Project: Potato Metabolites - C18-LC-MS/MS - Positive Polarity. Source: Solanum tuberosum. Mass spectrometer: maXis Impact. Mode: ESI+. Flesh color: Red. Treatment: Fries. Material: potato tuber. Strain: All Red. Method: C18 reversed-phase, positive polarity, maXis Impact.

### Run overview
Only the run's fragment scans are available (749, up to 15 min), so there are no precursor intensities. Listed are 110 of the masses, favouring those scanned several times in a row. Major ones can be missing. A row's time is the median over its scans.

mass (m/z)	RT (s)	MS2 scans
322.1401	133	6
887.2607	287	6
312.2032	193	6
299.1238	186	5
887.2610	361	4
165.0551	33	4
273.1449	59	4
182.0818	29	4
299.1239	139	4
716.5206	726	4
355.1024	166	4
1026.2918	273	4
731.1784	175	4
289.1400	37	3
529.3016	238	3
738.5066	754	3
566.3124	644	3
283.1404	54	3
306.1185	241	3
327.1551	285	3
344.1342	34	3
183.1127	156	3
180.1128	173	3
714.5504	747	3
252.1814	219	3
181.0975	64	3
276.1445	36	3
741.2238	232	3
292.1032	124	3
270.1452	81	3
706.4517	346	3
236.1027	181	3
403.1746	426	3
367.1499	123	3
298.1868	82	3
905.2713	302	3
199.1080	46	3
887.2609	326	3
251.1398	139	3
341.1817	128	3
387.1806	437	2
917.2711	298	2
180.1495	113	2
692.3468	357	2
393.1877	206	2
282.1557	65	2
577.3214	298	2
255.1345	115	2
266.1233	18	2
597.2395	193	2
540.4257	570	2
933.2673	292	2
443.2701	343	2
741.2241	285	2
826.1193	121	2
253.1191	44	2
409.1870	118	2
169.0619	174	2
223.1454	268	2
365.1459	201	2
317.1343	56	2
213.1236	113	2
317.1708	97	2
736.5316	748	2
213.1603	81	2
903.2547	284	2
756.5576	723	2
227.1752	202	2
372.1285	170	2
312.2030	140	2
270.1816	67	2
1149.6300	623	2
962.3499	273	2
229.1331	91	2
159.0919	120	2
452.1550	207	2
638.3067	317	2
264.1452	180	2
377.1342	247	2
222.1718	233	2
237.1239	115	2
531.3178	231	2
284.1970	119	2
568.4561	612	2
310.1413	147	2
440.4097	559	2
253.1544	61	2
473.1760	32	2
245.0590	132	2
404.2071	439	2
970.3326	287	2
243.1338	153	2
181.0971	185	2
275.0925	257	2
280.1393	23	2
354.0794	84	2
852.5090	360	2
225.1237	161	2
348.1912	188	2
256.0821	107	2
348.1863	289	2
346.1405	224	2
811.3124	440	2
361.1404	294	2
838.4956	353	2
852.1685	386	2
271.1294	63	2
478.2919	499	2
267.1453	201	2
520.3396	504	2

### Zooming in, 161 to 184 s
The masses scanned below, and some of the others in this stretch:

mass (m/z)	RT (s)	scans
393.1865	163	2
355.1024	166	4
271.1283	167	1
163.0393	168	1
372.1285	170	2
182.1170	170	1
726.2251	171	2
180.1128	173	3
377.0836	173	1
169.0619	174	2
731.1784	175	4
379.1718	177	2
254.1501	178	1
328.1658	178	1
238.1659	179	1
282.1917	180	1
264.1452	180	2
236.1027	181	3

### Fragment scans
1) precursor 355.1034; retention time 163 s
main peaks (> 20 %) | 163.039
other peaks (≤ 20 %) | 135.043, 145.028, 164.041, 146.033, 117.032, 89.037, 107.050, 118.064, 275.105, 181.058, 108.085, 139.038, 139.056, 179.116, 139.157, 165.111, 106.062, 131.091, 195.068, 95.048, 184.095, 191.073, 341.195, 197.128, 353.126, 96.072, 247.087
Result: The ion is C16H19O9+. A better scan would help confirm this. (p = 0.97).
Peaks: 163.039 = C9H7O3+ | 145.028 = C9H5O2+ | 135.043 = C8H7O2+ | 117.032 = C8H5O+ | 89.037 = C7H5+

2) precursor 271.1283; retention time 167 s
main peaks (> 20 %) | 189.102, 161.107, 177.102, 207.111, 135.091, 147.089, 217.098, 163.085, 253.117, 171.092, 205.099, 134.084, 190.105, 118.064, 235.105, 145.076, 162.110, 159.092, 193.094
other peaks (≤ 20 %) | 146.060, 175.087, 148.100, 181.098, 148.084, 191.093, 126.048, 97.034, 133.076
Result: C12H19N2O5+; most likely C12H18N2O5 as [M+H]+. No structure assigned. (p = 0.96).
Peaks: 253.117 = C12H17N2O4+ loss of H2O | 217.098 = C12H13N2O2+ loss of 3 H2O | 207.111 = C11H15N2O2+ loss of CH2O2 + H2O | 191.093 = C8H15O5+ loss of C4H4N2 | 189.102 = C11H13N2O+ | 181.098 = C9H13N2O2+ loss of C3H6O3 | 177.102 = C10H13N2O+ loss of C2H6O4 | 175.087 = C10H11N2O+ | 171.092 = C11H11N2+ | 163.085 = C9H11N2O+ | 161.107 = C10H13N2+ | 159.092 = C10H11N2+ | 148.100 = C9H12N2+• | 146.060 = C9H8NO+ | 145.076 = C9H9N2+ | 135.091 = C8H11N2+ | 134.084 = C8H10N2+• | 133.076 = C8H9N2+ | 118.064 = C8H8N+

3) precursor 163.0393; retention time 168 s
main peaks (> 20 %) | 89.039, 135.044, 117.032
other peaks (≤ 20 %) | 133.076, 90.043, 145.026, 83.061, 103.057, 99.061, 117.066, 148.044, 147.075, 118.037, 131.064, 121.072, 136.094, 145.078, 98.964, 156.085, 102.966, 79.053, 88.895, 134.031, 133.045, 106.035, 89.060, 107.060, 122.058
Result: C9H7O3+; most likely C9H6O3 as [M+H]+. No structure assigned. (p = 0.91).
Peaks: 135.044 = C8H7O2+ loss of CO | 89.039 = C7H5+ loss of C2H2O3

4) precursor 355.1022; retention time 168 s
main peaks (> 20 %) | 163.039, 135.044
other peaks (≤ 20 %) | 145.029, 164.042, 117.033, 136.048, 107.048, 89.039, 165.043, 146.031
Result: C16H18O9, seen as [M+H]+. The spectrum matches Chlorogenic Acid, O=C(C=Cc1ccc(O)c(O)c1)OC1CC(O)(C(=O)O)CC(O)C1O (MSI level 2). Could also be Cryptochlorogenic acid (O=C(C=Cc1ccc(O)c(O)c1)OC1C(O)CC(O)(C(=O)O)CC1O).
Peaks: 163.039 = C9H7O3+ | 145.029 = C9H5O2+ | 135.044 = C8H7O2+ | 117.033 = C8H5O+ | 89.039 = C7H5+

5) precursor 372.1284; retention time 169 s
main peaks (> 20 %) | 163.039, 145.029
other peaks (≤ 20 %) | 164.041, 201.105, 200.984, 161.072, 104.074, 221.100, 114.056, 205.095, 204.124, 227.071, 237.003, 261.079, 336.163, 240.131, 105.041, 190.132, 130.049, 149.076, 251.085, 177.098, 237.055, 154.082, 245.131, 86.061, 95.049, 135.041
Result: Elutes with scan 4, and the two masses fit one molecule, C16H18O9, as [M+H]+ there and [M+NH4]+ here. That would make the ion C16H22NO9+.
Peaks: 237.055 = C15H9O3+ | 227.071 = C14H11O3+ | 221.100 = C9H17O6+ | 204.124 = C9H18NO4+ | 163.039 = C9H7O3+ | 145.029 = C9H5O2+ | 95.049 = C6H7O+

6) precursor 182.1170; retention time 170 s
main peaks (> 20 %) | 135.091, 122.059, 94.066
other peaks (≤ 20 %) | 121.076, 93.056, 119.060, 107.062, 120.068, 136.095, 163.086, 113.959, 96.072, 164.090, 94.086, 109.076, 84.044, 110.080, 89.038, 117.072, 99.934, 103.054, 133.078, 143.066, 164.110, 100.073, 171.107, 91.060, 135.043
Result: C10H16NO2+; most likely C10H15NO2 as [M+H]+. No structure assigned. Much of the strong signal is not assigned to this ion.

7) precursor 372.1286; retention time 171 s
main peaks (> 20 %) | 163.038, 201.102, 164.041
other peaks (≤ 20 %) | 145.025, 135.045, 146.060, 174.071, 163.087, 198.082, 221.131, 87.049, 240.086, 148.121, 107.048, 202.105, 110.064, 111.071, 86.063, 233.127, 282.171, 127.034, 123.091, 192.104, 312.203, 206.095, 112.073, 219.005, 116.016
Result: Elutes with scan 4, and together they fit one molecule, C16H18O9, as [M+H]+ there and [M+NH4]+ here. The ion is then C16H22NO9+.

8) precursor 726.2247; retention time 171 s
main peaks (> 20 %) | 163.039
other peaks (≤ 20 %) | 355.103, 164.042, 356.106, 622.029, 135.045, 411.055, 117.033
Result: C32H40NO18+; most likely C32H36O18 as [M+NH4]+. No structure assigned. A better scan would help confirm this. (p = 0.87).
Peaks: 355.103 = C16H19O9+ | 163.039 = C9H7O3+

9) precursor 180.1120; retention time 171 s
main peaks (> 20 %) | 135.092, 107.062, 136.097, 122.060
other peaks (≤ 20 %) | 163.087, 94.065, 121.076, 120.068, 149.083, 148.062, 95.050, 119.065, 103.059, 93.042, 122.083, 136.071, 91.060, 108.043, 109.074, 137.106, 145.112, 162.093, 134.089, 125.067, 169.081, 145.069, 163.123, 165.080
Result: C9H14N3O+; most likely C9H13N3O as [M+H]+. No structure assigned. (p = 0.78).
Peaks: 163.087 = C9H11N2O+ loss of NH3 | 137.106 = C8H13N2+ loss of HNCO | 135.092 = C8H11N2+ loss of CH3NO | 122.060 = C7H8NO+ loss of C2H6N2 | 121.076 = C7H9N2+ loss of C2H5NO | 120.068 = C7H8N2+• | 108.043 = C6H6NO+ loss of C3H8N2 | 95.050 = C6H7O+ loss of C3H7N3 | 94.065 = C6H8N+ loss of C3H6N2O

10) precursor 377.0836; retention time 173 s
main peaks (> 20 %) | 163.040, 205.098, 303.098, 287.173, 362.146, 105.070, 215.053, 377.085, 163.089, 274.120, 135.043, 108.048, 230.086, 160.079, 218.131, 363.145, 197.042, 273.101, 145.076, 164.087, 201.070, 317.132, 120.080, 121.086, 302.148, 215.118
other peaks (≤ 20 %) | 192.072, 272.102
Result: Ranked ion formulas (unconfirmed): C17H18ClN4O2S+, score 0.23. Small ions: 145.076 C9H9N2+, 121.086 C5H13O3+, 105.070 C8H9+.

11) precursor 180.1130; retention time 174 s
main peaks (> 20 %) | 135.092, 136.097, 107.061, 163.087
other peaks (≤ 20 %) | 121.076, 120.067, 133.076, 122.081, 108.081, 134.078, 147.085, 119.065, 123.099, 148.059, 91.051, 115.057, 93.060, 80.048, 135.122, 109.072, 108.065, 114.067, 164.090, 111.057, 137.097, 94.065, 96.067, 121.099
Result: C9H14N3O+; most likely C9H13N3O as [M+H]+. No structure assigned. (p = 0.79). Likely class: Diazines.
Peaks: 163.087 = C9H11N2O+ loss of NH3 | 135.092 = C8H11N2+ loss of CH3NO | 133.076 = C8H9N2+ loss of CH5NO | 121.076 = C7H9N2+ loss of C2H5NO | 120.067 = C7H8N2+• | 108.081 = C7H10N+ loss of C2H4N2O | 107.061 = C6H7N2+ loss of C3H7NO | 80.048 = C5H6N+

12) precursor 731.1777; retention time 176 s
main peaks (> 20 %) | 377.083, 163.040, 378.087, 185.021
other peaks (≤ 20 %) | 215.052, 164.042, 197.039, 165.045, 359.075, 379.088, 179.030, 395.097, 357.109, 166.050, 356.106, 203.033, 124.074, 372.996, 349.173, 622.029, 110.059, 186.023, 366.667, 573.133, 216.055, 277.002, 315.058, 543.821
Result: Comes out with scan 8, and together they fit one molecule, C32H36O18, as [M+NH4]+ there and [M+Na]+ here. That would make the ion C32H36NaO18+.
Peaks: 357.109 = C21H18NaO4+ | 215.052 = C7H12NaO6+ | 185.021 = C9H6NaO3+ | 163.040 = C9H7O3+

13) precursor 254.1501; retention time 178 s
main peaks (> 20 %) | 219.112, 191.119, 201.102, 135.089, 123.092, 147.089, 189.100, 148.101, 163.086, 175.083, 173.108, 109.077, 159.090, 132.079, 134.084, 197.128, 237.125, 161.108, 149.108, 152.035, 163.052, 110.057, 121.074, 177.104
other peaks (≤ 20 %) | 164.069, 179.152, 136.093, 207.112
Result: C12H20N3O3+; most likely C12H19N3O3 as [M+H]+. No structure assigned. (p = 0.81).
Peaks: 219.112 = C12H15N2O2+ loss of H2O + NH3 | 207.112 = C11H15N2O2+ loss of CH5NO | 201.102 = C12H13N2O+ loss of 2 H2O + NH3 | 197.128 = C10H17N2O2+ loss of C2H3NO | 191.119 = C11H15N2O+ loss of CH5NO2 | 173.108 = C11H13N2+ | 163.086 = C9H11N2O+ loss of C3H9NO2 | 161.108 = C10H13N2+ loss of C2H7NO3 | 159.090 = C10H11N2+ | 152.035 = C7H6NO3+ | 149.108 = C9H13N2+ | 148.101 = C9H12N2+• | 134.084 = C8H10N2+• | 123.092 = C7H11N2+ | 109.077 = C6H9N2+

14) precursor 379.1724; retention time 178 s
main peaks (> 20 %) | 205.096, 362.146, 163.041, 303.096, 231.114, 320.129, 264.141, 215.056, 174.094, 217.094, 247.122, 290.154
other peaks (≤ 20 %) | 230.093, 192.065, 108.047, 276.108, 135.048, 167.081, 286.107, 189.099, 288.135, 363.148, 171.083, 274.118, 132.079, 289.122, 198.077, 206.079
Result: Ranked ion formulas (unconfirmed): C16H31N2O4S2+, score 0.22. Precursor loses NH3 to 362.146.

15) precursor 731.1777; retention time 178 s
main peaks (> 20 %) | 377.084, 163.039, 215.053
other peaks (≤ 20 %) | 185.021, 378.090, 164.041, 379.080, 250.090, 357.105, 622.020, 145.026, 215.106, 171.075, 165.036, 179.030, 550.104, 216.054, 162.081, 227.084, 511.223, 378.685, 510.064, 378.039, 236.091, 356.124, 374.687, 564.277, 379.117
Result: Comes out with scan 8, and together they fit one molecule, C32H36O18, as [M+NH4]+ there and [M+Na]+ here. That would make the ion C32H36NaO18+.
Peaks: 357.105 = C12H21O12+ | 215.106 = C14H15O2+ | 215.053 = C7H12NaO6+ | 185.021 = C9H6NaO3+ | 163.039 = C9H7O3+ | 145.026 = C7H6NaO2+

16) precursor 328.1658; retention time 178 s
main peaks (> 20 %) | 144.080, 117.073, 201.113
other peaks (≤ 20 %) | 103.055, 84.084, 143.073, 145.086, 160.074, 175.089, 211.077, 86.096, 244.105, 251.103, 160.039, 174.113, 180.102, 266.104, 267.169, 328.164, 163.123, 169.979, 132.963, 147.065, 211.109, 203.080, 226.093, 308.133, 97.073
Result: Ranked ion formulas (unconfirmed): C18H22N3O3+, score 0.64. Top candidate: [M+H]+ of C18H21N3O3. Assuming C18H22N3O3+: peaks explained: 211.077 C14H11O2+, 180.102 C10H14NO2+, 174.113 C8H16NO3+, 163.123 C10H15N2+, 160.039 C9H6NO2+, 144.080 C10H10N+, 103.055 C8H7+, 86.096 C5H12N+.

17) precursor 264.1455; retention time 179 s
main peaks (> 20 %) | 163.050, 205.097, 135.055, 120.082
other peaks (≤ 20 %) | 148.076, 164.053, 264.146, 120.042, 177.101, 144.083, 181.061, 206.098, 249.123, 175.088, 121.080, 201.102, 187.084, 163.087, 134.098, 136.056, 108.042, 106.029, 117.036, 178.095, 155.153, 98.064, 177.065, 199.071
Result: Tentative composition C12H18N5O2+. (p = 0.66).
Peaks: 264.146 = C12H18N5O2+ precursor | 249.123 = C11H15N5O2+• | 205.097 = C11H13N2O2+ loss of CH5N3 | 187.084 = C9H9N5+• | 177.101 = C10H13N2O+ loss of C2H5N3O | 163.087 = C9H11N2O+ | 163.050 = C8H7N2O2+ | 148.076 = C9H10NO+ | 135.055 = C7H7N2O+ | 120.042 = C5H4N4+• | 106.029 = C6H4NO+

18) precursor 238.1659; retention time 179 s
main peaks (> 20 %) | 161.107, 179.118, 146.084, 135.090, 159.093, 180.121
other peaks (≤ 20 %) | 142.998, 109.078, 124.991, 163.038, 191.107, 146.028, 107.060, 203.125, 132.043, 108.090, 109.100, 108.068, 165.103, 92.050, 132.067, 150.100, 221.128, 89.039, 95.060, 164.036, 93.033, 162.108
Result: Tentative composition C11H20N5O+. (p = 0.58).
Ranked candidates for C11H19N5O [M+H]+: Argvalin, CC(C)c1ncc(CCCN=C(N)N)[nH]c1=O (0.38) | other (0.62)
Peaks: 179.118 = C10H15N2O+ loss of CH5N3 | 165.103 = C9H13N2O+ loss of C2H7N3 | 161.107 = C10H13N2+ loss of CH7N3O | 159.093 = C10H11N2+ | 146.084 = C9H10N2+• | 135.090 = C8H11N2+ | 109.100 = C8H13+ | 108.068 = C6H8N2+• | 107.060 = C6H7N2+ | 95.060 = C5H7N2+ | 93.033 = C6H5O+ | 92.050 = C6H6N+ | 89.039 = C7H5+

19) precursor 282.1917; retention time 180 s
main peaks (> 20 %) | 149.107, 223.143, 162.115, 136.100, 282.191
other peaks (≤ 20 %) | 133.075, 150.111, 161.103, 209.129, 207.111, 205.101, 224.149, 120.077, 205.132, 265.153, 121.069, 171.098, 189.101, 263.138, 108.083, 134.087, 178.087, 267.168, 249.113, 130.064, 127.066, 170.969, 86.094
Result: Ranked ion formulas (unconfirmed): C13H24N5O2+, score 0.12. Small ions: 149.107 C9H13N2+.

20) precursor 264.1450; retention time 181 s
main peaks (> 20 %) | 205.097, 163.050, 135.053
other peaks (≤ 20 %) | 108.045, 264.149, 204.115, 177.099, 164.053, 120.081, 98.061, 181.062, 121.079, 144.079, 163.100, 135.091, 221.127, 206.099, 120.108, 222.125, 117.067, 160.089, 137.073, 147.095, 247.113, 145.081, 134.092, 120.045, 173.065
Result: Tentative composition C12H18N5O2+. (p = 0.66).
Peaks: 264.149 = C12H18N5O2+ precursor | 222.125 = C11H16N3O2+ loss of CH2N2 | 205.097 = C11H13N2O2+ loss of CH5N3 | 204.115 = C11H14N3O+ loss of CH4N2O | 163.050 = C8H7N2O2+ | 135.091 = C8H11N2+ | 135.053 = C5H5N5+• | 134.092 = C4H12N3O2+ | 120.081 = C8H10N+ | 120.045 = C7H6NO+ | 108.045 = C6H6NO+ | 98.061 = C5H8NO+

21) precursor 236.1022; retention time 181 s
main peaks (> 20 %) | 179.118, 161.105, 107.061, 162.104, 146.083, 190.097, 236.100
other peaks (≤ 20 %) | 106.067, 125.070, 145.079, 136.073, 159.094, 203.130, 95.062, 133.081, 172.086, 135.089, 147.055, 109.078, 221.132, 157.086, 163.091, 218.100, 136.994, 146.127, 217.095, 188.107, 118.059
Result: The ion is C11H14N3O3+. A better scan would help confirm this. Much of the strong signal is not assigned to this ion.

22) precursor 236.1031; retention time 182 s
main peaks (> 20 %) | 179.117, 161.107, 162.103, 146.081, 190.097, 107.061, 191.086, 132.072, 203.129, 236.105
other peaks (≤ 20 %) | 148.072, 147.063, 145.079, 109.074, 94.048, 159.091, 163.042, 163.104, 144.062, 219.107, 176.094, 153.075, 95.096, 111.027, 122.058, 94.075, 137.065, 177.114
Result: The ion is C11H14N3O3+. A better scan would help confirm this.

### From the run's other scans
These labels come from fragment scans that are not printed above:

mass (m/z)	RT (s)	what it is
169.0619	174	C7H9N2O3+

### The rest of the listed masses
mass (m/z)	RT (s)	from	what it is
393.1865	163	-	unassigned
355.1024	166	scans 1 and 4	putatively Chlorogenic Acid or an isomer, C16H18O9 [M+H]+
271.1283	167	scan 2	probably C12H18N2O5 [M+H]+
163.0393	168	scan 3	probably C9H6O3 [M+H]+
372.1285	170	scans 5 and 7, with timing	probably [M+NH4]+ of the molecule that gives 355.1024 (putatively Chlorogenic Acid or an isomer)
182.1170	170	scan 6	probably C10H15NO2 [M+H]+ (the spectrum may be mixed)
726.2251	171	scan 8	probably C32H36O18 [M+NH4]+
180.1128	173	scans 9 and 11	probably C9H13N3O [M+H]+
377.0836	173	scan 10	unassigned
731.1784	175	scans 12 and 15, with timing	probably [M+Na]+ of the molecule that gives 726.2251 (C32H36O18)
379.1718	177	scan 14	unassigned
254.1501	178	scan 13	probably C12H19N3O3 [M+H]+
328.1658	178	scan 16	unassigned
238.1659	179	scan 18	tentatively C11H20N5O+
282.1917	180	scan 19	unassigned
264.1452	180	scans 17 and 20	tentatively C12H18N5O2+
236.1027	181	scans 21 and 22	probably C11H14N3O3+ (the spectrum may be mixed)

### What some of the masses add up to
- At 166 s, 2 masses probably come from one molecule, putatively Chlorogenic Acid or an isomer (C16H18O9): 355.1024 [M+H]+ and 372.1285 [M+NH4]+.
- At 171 s, 2 masses probably come from one molecule, C32H36O18: 726.2251 [M+NH4]+ and 731.1784 [M+Na]+.